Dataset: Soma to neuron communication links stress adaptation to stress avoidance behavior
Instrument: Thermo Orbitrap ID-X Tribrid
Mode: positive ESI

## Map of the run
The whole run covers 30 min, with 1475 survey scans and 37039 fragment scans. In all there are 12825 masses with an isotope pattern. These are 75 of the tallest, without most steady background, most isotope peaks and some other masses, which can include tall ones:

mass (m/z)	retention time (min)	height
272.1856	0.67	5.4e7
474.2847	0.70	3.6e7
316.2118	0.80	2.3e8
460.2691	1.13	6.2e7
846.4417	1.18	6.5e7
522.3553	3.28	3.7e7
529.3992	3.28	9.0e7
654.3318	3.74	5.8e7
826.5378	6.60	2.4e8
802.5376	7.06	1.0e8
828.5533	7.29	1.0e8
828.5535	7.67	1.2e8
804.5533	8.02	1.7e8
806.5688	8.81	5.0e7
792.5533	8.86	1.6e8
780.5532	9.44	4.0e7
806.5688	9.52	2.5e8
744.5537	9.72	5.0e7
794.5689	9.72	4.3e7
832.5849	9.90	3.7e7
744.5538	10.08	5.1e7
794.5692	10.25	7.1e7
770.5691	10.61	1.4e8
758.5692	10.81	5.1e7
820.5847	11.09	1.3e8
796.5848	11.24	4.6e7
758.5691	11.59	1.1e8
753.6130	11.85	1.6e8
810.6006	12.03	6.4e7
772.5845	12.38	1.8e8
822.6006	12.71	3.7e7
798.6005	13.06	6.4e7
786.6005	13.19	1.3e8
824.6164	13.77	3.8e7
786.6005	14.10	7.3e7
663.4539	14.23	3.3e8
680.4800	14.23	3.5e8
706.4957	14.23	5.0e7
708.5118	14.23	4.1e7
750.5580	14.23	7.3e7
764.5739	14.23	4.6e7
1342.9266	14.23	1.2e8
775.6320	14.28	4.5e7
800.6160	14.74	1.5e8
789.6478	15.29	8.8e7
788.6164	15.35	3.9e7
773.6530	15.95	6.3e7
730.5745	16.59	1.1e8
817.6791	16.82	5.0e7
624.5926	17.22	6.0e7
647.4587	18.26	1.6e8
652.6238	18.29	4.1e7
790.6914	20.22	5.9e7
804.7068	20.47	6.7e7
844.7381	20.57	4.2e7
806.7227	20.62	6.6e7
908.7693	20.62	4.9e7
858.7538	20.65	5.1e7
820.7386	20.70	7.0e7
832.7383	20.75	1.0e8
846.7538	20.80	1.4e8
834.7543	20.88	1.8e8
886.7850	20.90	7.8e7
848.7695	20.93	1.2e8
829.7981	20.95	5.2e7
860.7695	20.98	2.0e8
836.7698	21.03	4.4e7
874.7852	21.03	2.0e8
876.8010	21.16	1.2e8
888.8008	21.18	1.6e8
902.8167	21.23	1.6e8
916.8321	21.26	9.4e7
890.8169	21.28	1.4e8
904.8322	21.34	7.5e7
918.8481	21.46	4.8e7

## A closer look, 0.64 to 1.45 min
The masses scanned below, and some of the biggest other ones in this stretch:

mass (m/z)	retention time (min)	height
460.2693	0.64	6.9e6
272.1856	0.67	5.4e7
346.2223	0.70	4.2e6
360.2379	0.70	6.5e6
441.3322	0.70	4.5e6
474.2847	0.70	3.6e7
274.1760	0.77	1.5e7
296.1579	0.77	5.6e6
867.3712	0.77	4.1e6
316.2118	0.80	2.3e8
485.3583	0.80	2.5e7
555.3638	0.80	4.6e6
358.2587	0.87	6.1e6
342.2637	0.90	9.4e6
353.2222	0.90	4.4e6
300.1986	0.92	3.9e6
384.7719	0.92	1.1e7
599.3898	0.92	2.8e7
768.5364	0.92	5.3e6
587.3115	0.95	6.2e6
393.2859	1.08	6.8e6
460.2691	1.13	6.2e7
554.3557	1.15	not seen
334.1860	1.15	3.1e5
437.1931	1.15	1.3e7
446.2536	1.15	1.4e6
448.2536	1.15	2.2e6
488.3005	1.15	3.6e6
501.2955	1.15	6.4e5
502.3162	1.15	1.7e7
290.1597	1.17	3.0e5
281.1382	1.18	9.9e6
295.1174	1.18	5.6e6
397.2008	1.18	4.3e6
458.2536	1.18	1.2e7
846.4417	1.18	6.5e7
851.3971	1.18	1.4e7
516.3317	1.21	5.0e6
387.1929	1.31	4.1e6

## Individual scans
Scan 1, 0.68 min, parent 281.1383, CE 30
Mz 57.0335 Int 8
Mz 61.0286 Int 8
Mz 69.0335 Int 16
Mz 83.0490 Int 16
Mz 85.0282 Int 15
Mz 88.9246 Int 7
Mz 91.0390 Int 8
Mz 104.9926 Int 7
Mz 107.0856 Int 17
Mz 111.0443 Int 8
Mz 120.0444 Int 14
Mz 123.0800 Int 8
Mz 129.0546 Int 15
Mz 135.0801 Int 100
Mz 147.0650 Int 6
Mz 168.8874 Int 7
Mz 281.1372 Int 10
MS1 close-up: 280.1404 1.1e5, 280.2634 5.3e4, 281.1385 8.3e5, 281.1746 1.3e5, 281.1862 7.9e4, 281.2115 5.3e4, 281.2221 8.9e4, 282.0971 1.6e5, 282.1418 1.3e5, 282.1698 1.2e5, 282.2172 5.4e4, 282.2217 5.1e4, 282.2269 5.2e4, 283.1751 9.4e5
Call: The ion is C15H21O5+. (p = 1.00).
Peaks:
57.0335 C3H5O+
61.0286 C2H5O2+
69.0335 C4H5O+
83.0490 C5H7O+
85.0282 C4H5O2+
91.0390 C3H7O3+
107.0856 C8H11+
111.0443 C6H7O2+
123.0800 C8H11O+
129.0546 C6H9O3+
135.0801 C9H11O+
147.0650 C6H11O4+
281.1372 precursor
Chance of each structure for C15H22O6 [M+H-H2O]+:
Cc1ccc(C2OC(CO)C(O)C(C(O)CO)O2)cc1C, p=27%
Cc1ccc(C2OCC(O)C(C(O)C(O)CO)O2)cc1C, p=9%
Cc1ccc(C2OCC(O)C(C(O)C(O)CO)O2)c(C)c1, p=7%
not listed, p=57%

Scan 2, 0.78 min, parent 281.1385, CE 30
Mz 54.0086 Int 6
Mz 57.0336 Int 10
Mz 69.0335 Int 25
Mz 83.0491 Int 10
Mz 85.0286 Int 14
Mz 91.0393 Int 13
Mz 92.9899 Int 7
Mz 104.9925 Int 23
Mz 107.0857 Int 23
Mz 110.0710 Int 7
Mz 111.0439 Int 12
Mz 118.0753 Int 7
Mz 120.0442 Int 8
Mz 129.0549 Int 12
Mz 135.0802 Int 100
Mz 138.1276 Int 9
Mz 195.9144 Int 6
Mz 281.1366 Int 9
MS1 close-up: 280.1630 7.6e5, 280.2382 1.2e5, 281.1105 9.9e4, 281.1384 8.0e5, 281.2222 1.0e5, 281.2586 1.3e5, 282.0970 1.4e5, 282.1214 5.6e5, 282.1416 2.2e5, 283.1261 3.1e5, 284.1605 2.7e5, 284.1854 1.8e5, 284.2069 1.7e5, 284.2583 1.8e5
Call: The ion is C15H21O5+. (p = 1.00).
Peaks:
57.0336 C3H5O+
69.0335 C4H5O+
83.0491 C5H7O+
85.0286 C4H5O2+
91.0393 C3H7O3+
107.0857 C8H11+
111.0439 C6H7O2+
129.0549 C6H9O3+
135.0802 C9H11O+
281.1366 precursor
Chance of each structure for C15H22O6 [M+H-H2O]+:
Cc1ccc(C2OC(CO)C(O)C(C(O)CO)O2)cc1C, p=27%
Cc1ccc(C2OCC(O)C(C(O)C(O)CO)O2)cc1C, p=9%
Cc1ccc(C2OCC(O)C(C(O)C(O)CO)O2)c(C)c1, p=7%
not listed, p=57%

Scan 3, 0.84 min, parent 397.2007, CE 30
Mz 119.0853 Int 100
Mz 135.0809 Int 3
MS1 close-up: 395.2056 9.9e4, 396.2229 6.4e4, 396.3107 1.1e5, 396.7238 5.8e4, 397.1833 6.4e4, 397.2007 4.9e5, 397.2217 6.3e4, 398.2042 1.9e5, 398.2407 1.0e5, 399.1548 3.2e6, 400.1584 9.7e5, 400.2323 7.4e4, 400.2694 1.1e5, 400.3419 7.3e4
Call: The ion is C24H29O5+. (p = 0.96).
Peaks:
119.0853 C9H11+
Chance of each structure for C24H30O6 [M+H-H2O]+:
Dimethyldibenzylidene sorbitol, Cc1ccc(C2OC3COC(c4ccc(C)c(C)c4)OC3C(C(O)CO)O2)cc1C, p=21%
Cc1ccc(C)c(C2OC3COC(c4cc(C)ccc4C)OC3C(C(O)CO)O2)c1, p=7%
not listed, p=72%

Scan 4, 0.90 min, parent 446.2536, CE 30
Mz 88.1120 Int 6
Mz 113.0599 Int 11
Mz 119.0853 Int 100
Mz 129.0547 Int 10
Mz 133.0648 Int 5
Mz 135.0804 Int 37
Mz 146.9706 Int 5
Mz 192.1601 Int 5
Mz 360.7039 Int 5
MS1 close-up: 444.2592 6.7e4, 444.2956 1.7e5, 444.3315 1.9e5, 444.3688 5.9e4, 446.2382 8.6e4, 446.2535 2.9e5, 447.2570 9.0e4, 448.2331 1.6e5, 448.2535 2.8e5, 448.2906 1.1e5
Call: C25H36NO6+; most likely C25H32O6 as [M+NH4]+. No structure assigned. (p = 0.87).
Peaks:
113.0599 C6H9O2+
119.0853 C9H11+
129.0547 C6H9O3+
133.0648 C9H9O+
135.0804 C9H11O+
192.1601 C9H22NO3+
Chance of each structure for C25H32O6 [M+NH4]+:
Cc1ccc(C2OC(C(O)CO)C3OC(c4ccc(C)c(C)c4)OC(C)C3O2)cc1C, p=13%
Cc1ccc(C2OC3COC(c4ccc(C(C)C)cc4)OC3C(C(O)CO)O2)cc1C, p=9%
Cc1ccc(C2OCC3OC(c4ccc(C(C)C)cc4)OC(C(O)CO)C3O2)cc1C, p=5%
not listed, p=73%

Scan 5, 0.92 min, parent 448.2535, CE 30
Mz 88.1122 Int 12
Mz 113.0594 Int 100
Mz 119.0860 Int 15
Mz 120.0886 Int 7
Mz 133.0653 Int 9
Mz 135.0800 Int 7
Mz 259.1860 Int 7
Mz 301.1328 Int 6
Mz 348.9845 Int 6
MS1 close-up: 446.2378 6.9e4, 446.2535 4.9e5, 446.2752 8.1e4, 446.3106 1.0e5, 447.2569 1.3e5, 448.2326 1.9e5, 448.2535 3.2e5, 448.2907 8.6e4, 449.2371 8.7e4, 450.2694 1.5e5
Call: Best ion formula, uncertain: C21H38NO9+. Another ion of the same compound would help confirm this. (p = 0.77).
Peaks:
88.1122 C5H14N+
113.0594 C6H9O2+
119.0860 C9H11+
133.0653 C9H9O+
135.0800 C9H11O+

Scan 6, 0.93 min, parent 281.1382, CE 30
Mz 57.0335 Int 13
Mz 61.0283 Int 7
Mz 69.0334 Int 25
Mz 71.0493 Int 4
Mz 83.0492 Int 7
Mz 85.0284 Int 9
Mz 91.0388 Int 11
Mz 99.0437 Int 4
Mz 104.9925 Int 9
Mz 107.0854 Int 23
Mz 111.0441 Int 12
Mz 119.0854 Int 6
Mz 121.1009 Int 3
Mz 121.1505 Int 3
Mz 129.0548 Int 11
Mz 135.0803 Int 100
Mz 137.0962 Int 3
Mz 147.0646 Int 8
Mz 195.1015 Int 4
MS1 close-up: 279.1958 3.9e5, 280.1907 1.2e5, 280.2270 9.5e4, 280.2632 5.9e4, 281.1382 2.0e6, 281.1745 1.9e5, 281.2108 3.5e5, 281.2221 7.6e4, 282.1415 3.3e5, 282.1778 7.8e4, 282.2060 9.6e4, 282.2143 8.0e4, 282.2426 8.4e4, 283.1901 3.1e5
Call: The ion is C15H21O5+. (p = 1.00).
Peaks:
57.0335 C3H5O+
61.0283 C2H5O2+
69.0334 C4H5O+
83.0492 C5H7O+
85.0284 C4H5O2+
91.0388 C3H7O3+
99.0437 C5H7O2+
107.0854 C8H11+
111.0441 C6H7O2+
119.0854 C9H11+
129.0548 C6H9O3+
135.0803 C9H11O+
147.0646 C6H11O4+
Chance of each structure for C15H22O6 [M+H-H2O]+:
Cc1ccc(C2OC(CO)C(O)C(C(O)CO)O2)cc1C, p=27%
Cc1ccc(C2OCC(O)C(C(O)C(O)CO)O2)cc1C, p=9%
Cc1ccc(C2OCC(O)C(C(O)C(O)CO)O2)c(C)c1, p=7%
not listed, p=57%

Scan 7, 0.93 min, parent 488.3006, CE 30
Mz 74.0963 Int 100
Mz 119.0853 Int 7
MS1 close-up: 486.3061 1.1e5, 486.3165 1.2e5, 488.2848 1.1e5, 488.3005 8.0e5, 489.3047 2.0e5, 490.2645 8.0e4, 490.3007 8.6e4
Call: Best ion formula, uncertain: C28H42NO6+. A better scan would help confirm this. (p = 0.83).
Peaks:
74.0963 C4H12N+
119.0853 C9H11+

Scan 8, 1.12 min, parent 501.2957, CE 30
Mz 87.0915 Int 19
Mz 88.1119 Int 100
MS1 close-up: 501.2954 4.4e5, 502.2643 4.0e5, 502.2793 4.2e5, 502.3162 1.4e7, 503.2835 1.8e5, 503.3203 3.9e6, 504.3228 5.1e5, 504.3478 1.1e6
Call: Ranked ion formulas (unconfirmed): C28H41N2O6+ 0.83. Under C28H41N2O6+: peaks explained: 88.1119 C5H14N+, 87.0915 C4H11N2+. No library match.

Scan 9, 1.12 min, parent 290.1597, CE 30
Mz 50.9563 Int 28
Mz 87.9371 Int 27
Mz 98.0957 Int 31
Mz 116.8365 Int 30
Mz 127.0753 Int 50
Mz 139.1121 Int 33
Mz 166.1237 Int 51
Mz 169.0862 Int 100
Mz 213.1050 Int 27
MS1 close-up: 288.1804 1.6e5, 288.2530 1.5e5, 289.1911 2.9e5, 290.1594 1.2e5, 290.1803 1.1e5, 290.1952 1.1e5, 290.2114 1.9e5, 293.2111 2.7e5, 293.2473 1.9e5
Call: Best ion formula, uncertain: C13H24NO6+. A better scan would help confirm this. (p = 0.88) The spectrum may be mixed.
Peaks:
98.0957 C6H12N+
127.0753 C7H11O2+
139.1121 C9H15O+
169.0862 C9H13O3+
Chance of each structure for C13H23NO6 [M+H]+:
diethyl 2-[(2S)-4-methyl-1-nitropentan-2-yl]propanedioate, CCOC(=O)C(C(=O)OCC)C(CC(C)C)C[N+](=O)[O-], p=21%
not listed, p=79%

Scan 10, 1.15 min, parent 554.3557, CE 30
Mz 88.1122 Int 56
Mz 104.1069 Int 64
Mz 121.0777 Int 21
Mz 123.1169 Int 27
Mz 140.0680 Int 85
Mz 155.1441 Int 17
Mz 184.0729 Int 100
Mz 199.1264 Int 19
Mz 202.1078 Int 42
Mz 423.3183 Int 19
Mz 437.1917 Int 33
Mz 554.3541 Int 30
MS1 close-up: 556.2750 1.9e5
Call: Fragments with one fitting formula: 123.1169 C9H15+, 104.1069 C5H14NO+, 88.1122 C5H14N+. Commonly read as 104.1069 (choline), though other structures fit. No confident formula. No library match.

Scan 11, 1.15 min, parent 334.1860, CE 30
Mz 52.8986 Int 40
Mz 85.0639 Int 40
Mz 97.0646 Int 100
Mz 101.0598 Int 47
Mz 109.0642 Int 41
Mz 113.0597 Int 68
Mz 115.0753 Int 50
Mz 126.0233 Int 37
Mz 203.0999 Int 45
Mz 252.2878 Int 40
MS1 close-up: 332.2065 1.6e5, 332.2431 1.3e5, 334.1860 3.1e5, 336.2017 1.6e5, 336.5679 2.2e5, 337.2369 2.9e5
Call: Best ion formula, uncertain: C15H28NO7+. A better scan would help confirm this. (p = 0.74).
Peaks:
85.0639 C5H9O+
97.0646 C6H9O+
101.0598 C5H9O2+
109.0642 C7H9O+
113.0597 C6H9O2+
115.0753 C6H11O2+

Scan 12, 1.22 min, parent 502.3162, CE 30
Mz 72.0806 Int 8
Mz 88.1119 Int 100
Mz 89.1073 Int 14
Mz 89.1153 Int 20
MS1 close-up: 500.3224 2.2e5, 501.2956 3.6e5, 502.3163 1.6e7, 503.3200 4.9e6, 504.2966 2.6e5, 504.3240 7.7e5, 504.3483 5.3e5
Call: Fragments with one fitting formula: 89.1073 C4H13N2+, 88.1119 C5H14N+, 72.0806 C4H10N+. No confident formula. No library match.

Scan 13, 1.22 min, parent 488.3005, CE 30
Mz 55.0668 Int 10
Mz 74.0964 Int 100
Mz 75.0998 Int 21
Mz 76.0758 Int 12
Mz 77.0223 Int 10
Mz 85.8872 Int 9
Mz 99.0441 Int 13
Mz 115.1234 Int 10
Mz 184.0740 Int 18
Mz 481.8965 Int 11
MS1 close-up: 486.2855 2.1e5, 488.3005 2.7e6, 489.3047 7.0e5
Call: Best ion formula, uncertain: C28H42NO6+. A better scan would help confirm this. (p = 0.79).
Peaks:
74.0964 C4H12N+
76.0758 C3H10NO+
77.0223 C2H5O3+
99.0441 C5H7O2+

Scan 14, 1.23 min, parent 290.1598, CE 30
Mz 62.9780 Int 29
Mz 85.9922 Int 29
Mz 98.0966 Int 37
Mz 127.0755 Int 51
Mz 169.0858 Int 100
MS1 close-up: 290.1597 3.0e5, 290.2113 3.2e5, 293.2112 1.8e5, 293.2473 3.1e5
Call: Best ion formula, uncertain: C13H24NO6+. (p = 0.64) The spectrum may be mixed.
Peaks:
98.0966 C6H12N+
127.0755 C7H11O2+
169.0858 C9H13O3+
Chance of each structure for C13H23NO6 [M+H]+:
diethyl 2-[(2S)-4-methyl-1-nitropentan-2-yl]propanedioate, CCOC(=O)C(C(=O)OCC)C(CC(C)C)C[N+](=O)[O-], p=18%
not listed, p=82%

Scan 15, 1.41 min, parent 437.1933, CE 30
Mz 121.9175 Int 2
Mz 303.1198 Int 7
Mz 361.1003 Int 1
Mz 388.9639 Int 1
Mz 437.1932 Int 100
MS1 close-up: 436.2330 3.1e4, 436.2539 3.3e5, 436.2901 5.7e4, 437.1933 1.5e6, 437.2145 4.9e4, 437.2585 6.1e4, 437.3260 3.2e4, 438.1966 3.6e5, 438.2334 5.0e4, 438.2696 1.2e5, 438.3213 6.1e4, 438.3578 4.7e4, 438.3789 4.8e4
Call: Best ion formula, uncertain: C24H30NaO6+. A better scan would help confirm this. (p = 0.86).
Peaks:
303.1198 C15H20NaO5+
437.1932 precursor
Chance of each structure for C24H30O6 [M+Na]+:
Dimethyldibenzylidene sorbitol, Cc1ccc(C2OC3COC(c4ccc(C)c(C)c4)OC3C(C(O)CO)O2)cc1C, p=22%
CCc1ccc(C2OC3COC(c4ccc(CC)cc4)OC3C(C(O)CO)O2)cc1, p=14%
Cc1ccc(C2OC3COC(c4ccc(C)cc4C)OC3C(C(O)CO)O2)c(C)c1, p=4%
not listed, p=60%

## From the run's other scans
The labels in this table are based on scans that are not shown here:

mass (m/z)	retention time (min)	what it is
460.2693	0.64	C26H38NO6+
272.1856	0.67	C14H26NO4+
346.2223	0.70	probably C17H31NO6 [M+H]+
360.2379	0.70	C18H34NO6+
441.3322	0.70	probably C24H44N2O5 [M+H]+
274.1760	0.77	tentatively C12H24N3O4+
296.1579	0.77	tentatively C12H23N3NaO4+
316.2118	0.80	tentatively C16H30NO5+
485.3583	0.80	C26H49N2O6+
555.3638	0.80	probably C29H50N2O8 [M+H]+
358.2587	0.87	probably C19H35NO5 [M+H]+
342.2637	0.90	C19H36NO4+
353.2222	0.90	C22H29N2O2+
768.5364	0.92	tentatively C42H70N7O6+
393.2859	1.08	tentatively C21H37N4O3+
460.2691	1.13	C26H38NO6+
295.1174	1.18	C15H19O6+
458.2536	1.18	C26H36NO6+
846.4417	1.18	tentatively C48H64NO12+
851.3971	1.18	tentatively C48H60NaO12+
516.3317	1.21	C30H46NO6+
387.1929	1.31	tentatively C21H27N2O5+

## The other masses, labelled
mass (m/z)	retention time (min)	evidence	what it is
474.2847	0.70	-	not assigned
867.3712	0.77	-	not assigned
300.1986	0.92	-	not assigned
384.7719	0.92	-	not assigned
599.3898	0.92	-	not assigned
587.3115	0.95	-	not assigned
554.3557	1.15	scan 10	not assigned
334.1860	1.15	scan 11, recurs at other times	tentatively C15H28NO7+ (perhaps background, or a peak's tail)
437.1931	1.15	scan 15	tentatively C24H30NaO6+
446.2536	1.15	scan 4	probably C25H32O6 [M+NH4]+
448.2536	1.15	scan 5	tentatively C21H38NO9+
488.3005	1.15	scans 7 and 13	tentatively C28H42NO6+
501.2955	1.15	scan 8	not assigned
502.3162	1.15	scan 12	not assigned
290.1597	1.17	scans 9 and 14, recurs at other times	tentatively C13H24NO6+ (the spectrum may be mixed) (perhaps background, or a peak's tail)
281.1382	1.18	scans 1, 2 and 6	C15H21O5+
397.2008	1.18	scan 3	C24H29O5+